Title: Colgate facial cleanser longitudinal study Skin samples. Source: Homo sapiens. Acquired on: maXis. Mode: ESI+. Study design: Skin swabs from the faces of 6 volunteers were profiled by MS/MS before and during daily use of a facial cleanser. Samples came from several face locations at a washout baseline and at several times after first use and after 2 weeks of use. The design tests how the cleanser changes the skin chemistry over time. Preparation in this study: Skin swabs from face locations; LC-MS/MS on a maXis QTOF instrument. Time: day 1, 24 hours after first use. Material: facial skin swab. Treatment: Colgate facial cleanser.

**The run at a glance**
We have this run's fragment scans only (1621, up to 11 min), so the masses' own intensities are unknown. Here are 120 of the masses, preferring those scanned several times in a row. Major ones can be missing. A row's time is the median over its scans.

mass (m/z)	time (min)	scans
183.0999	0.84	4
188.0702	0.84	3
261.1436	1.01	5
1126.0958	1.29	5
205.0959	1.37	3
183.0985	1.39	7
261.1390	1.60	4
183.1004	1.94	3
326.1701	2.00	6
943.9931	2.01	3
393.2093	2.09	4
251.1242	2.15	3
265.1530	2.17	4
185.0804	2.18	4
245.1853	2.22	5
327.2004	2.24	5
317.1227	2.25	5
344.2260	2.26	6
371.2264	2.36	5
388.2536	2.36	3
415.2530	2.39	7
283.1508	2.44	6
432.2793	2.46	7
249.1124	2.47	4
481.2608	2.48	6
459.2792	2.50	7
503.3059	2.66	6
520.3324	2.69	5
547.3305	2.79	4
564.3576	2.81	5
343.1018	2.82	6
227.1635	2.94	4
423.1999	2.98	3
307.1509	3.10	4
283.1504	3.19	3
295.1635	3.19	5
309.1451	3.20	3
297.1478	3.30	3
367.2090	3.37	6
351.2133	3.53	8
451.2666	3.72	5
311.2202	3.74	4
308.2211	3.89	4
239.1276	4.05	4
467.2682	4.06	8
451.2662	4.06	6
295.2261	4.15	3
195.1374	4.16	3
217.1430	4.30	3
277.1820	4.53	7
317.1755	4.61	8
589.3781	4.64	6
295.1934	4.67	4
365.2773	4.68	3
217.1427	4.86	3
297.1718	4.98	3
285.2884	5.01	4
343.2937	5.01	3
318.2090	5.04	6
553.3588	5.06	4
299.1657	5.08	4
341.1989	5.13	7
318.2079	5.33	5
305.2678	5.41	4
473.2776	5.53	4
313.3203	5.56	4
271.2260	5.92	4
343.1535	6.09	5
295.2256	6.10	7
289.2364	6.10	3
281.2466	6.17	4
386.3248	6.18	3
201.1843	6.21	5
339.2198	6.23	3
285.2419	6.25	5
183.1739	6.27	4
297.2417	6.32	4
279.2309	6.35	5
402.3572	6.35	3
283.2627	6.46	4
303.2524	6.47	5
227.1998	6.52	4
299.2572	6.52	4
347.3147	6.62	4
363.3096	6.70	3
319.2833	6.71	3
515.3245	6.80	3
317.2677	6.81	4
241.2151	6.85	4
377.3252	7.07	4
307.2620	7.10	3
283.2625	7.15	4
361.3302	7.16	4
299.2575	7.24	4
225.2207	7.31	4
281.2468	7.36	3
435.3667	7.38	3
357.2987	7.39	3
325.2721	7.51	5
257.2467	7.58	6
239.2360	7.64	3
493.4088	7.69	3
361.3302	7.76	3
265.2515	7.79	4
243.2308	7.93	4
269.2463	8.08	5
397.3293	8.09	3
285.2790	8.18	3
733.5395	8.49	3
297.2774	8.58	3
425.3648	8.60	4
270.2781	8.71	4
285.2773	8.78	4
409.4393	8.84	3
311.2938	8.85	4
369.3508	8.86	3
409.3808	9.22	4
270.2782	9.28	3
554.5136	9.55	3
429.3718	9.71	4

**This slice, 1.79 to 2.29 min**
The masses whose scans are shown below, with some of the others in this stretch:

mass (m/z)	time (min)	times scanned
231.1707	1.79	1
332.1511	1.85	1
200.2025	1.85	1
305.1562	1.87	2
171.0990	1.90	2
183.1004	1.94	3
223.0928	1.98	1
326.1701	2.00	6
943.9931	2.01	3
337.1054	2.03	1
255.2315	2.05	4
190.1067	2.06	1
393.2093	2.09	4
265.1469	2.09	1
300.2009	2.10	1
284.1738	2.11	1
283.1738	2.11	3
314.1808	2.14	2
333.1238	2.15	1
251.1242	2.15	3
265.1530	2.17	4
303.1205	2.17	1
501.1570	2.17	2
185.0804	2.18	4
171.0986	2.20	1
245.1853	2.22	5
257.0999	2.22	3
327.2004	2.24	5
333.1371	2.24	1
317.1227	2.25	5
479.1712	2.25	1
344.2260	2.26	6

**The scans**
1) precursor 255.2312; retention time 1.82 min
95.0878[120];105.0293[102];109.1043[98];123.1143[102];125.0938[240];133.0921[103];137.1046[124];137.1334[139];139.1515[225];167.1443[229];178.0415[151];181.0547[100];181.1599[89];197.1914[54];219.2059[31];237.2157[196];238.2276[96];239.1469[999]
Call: C16H31O2+; most likely C16H30O2 as [M+H]+. No structure assigned. Some main peaks are unassigned, so the spectrum may be mixed.

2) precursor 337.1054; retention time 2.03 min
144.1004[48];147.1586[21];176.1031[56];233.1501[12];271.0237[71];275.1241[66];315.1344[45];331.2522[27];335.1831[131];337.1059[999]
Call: Tentative composition C18H18NaO5+. Another ion of the same compound would help confirm this.

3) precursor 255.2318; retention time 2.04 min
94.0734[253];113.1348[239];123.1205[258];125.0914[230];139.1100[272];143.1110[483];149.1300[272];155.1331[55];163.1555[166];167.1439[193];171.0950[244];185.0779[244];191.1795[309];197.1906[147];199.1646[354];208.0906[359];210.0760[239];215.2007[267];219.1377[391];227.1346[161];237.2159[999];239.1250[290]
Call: C16H31O2+; most likely C16H30O2 as [M+H]+. No structure assigned. Some main peaks are unassigned, so the spectrum may be mixed.

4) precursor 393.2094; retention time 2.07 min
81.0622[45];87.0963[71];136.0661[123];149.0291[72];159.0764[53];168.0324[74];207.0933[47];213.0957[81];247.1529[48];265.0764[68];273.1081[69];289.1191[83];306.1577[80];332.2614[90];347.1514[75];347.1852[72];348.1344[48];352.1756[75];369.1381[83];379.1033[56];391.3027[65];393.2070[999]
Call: Tentative composition C16H34NaO9+. Another ion of the same compound would help confirm this.

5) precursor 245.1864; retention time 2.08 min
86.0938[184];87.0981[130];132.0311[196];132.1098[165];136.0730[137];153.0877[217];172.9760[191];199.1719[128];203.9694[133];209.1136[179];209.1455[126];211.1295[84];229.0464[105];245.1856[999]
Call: Ion formula C12H25N2O3+; adduct and structure open. This scan alone may not settle the call. Some main peaks are unassigned, so the spectrum may be mixed.

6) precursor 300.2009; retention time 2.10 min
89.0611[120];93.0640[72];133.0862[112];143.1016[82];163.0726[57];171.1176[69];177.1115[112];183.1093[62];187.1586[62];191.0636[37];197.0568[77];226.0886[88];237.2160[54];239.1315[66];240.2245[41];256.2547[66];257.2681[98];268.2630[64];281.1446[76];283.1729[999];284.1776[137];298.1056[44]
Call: Tentative composition C12H30NO7+. Another ion of the same compound would help confirm this.
Annotated peaks:
133.0862: C6H13O3+
283.1729: C12H27O7+ (NH3 lost)

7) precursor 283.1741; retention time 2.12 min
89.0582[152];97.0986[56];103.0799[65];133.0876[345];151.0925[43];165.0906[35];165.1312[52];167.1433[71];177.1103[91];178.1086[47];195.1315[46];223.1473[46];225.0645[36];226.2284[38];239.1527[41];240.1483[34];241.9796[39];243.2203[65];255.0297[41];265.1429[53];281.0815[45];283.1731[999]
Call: Ion formula C12H27O7+; adduct and structure open.

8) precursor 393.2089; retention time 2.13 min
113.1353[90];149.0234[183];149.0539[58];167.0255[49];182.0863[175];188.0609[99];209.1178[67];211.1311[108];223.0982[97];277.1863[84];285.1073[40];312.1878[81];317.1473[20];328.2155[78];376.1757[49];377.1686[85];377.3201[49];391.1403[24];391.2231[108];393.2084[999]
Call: Ion formula C16H34NaO9+; adduct and structure open. Another ion of the same compound would help confirm this.

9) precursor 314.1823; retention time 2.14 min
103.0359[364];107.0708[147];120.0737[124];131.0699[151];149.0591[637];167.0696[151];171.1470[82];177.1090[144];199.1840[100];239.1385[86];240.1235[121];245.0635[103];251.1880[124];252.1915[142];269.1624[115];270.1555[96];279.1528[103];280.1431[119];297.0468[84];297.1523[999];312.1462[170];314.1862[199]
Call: C12H28NO8+; most likely C12H24O8 as [M+NH4]+. No structure assigned. This scan alone may not settle the call.
Annotated peaks:
107.0708: C4H11O3+
131.0699: C6H11O3+
149.0591: C9H9O2+
167.0696: C9H11O3+
270.1555: C10H24NO7+ (C2H4O lost)
297.1523: C12H25O8+ (NH3 lost)

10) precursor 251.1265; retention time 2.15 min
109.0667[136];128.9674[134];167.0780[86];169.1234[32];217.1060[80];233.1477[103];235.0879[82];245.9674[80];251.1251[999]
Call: Tentative composition C12H20NaO4+. This scan alone may not settle the call.

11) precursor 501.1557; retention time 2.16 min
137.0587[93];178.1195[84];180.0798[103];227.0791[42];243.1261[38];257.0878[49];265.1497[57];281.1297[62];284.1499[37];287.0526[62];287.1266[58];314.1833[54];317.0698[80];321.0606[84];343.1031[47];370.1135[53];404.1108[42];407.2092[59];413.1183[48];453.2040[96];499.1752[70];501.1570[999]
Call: Tentative composition C20H30NaO13+. This scan alone may not settle the call.

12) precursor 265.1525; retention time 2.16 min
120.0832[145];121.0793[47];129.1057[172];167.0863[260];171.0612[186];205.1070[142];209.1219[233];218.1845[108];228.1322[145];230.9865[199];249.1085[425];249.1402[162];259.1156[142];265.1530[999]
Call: Tentative composition C14H21N2O3+. This scan alone may not settle the call. Some main peaks are unassigned, so the spectrum may be mixed.

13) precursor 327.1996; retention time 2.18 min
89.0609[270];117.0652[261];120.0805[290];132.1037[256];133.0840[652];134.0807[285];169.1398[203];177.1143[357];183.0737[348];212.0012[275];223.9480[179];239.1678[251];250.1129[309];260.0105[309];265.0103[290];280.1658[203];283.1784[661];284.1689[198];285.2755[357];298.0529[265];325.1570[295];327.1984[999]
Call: By mass alone: 134.0807 C5H12NO3+, 120.0805 C8H10N+, 117.0652 C4H9N2O2+. Commonly read as 120.0805 (phenylalanine immonium), though other structures fit. No formula scored well. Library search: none.

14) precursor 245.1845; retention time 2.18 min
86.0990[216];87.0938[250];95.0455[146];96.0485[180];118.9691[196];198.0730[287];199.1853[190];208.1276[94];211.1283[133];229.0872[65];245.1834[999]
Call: Ion formula C12H25N2O3+; adduct and structure open. This scan alone may not settle the call.

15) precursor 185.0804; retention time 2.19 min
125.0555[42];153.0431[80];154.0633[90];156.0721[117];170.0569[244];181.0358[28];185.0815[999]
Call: [M+H]+ of C9H12O4; best candidate, uncertain: 3,4,5-Trimethoxyphenol, COc1cc(O)cc(OC)c1OC. Likely class: Phenols.
Ranked candidates for C9H12O4 [M+H]+:
3,4,5-Trimethoxyphenol, COc1cc(O)cc(OC)c1OC (52%)
ubiquinol-0, COc1c(O)cc(C)c(O)c1OC (7%)
2,3,4-trimethoxyphenol, COc1ccc(O)c(OC)c1OC (7%)
2,4,5-trimethoxyphenol, COc1cc(OC)c(OC)cc1O (4%)
2,3,5-trimethoxyphenol, COc1cc(O)c(OC)c(OC)c1 (3%)
none of these (27%)

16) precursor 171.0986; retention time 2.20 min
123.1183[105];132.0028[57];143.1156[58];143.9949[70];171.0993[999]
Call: Tentative composition C7H16NaO3+. This scan alone may not settle the call.

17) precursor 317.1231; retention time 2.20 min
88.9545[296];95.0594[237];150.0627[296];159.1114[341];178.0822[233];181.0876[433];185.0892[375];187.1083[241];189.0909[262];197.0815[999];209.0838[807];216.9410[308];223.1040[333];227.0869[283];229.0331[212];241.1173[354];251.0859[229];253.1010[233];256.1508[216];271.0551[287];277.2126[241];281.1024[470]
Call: Ion formula C14H21O8+; adduct and structure open. This scan alone may not settle the call. Some main peaks are unassigned, so the spectrum may be mixed.

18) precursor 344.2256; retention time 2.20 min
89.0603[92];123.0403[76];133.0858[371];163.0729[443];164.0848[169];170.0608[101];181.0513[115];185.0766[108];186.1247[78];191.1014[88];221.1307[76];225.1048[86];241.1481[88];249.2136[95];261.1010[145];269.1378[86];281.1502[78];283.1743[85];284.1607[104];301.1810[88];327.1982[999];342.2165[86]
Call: [M+NH4]+ of C14H30O8; best candidate, uncertain: heptaethylene glycol, OCCOCCOCCOCCOCCOCCOCCO. This scan alone may not settle the call.
Annotated peaks:
89.0603: C4H9O2+
133.0858: C6H13O3+
283.1743: C12H27O7+ (C2H7NO lost)
327.1982: C14H31O8+ (NH3 lost)
Ranked candidates for C14H30O8 [M+NH4]+:
heptaethylene glycol, OCCOCCOCCOCCOCCOCCOCCO (57%)
none of these (43%)

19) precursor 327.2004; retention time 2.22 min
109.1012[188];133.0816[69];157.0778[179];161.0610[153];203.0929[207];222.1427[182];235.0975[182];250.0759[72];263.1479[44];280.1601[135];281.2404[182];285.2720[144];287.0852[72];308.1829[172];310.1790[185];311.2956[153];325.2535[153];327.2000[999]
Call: Appears at about the same time as scan 18, and the two masses fit one molecule, C14H30O8, as [M+NH4]+ there and [M+H]+ here. So this ion is probably C14H31O8+.

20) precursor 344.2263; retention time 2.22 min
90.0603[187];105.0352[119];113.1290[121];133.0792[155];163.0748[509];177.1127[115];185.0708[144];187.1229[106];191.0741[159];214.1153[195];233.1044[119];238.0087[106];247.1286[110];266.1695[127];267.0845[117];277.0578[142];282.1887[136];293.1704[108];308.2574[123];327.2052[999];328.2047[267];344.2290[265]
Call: Tentative composition C14H34NO8+. This scan alone may not settle the call. Some main peaks are unassigned, so the spectrum may be mixed.

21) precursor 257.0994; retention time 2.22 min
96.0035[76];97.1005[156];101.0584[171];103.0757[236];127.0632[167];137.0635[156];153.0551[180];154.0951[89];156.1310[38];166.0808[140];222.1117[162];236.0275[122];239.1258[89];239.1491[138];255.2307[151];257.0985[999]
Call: Tentative composition C10H18NaO6+. Another ion of the same compound would help confirm this.

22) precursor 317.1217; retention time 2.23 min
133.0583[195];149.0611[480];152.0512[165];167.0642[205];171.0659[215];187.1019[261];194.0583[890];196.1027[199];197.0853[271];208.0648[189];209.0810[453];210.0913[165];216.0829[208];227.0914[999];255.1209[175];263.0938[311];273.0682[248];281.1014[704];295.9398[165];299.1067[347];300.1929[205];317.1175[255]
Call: Tentative composition C14H21O8+. This scan alone may not settle the call.

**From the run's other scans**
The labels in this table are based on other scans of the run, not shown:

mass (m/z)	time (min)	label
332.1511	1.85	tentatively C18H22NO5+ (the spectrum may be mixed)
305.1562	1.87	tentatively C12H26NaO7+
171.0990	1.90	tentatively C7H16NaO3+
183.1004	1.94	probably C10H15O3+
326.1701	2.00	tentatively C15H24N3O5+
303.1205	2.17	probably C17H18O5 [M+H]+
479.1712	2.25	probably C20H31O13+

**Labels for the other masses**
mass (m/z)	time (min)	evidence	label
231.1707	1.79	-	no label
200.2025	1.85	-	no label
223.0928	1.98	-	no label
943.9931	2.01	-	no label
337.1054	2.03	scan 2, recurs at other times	tentatively C18H18NaO5+ (perhaps background, or a peak's tail)
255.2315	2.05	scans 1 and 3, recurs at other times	probably C16H30O2 [M+H]+ (the spectrum may be mixed) (perhaps background, or a peak's tail)
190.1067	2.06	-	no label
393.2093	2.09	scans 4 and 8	tentatively C16H34NaO9+
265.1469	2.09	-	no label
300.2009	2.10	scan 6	tentatively C12H30NO7+
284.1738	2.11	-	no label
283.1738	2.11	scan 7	probably C12H27O7+, in a PEG-type series, so probably a contaminant
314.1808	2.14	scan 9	probably C12H24O8 [M+NH4]+
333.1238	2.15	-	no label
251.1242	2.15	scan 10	tentatively C12H20NaO4+
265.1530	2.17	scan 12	tentatively C14H21N2O3+ (the spectrum may be mixed)
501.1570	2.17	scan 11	tentatively C20H30NaO13+
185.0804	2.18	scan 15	tentatively 3,4,5-Trimethoxyphenol, C9H12O4 [M+H]+
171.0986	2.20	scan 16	tentatively C7H16NaO3+
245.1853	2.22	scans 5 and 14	probably C12H25N2O3+ (the spectrum may be mixed)
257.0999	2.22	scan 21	tentatively C10H18NaO6+
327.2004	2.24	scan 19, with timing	probably [M+H]+ of the molecule that gives 344.2260 (tentatively heptaethylene glycol), usually a lab contaminant
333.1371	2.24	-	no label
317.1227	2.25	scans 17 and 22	probably C14H21O8+ (the spectrum may be mixed)
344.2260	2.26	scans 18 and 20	tentatively heptaethylene glycol, C14H30O8 [M+NH4]+, usually a lab contaminant

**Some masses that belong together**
- At 2.26 min, 2 masses probably come from one molecule, tentatively heptaethylene glycol (C14H30O8), usually a lab contaminant: 344.2260 [M+NH4]+ and 327.2004 [M+H]+.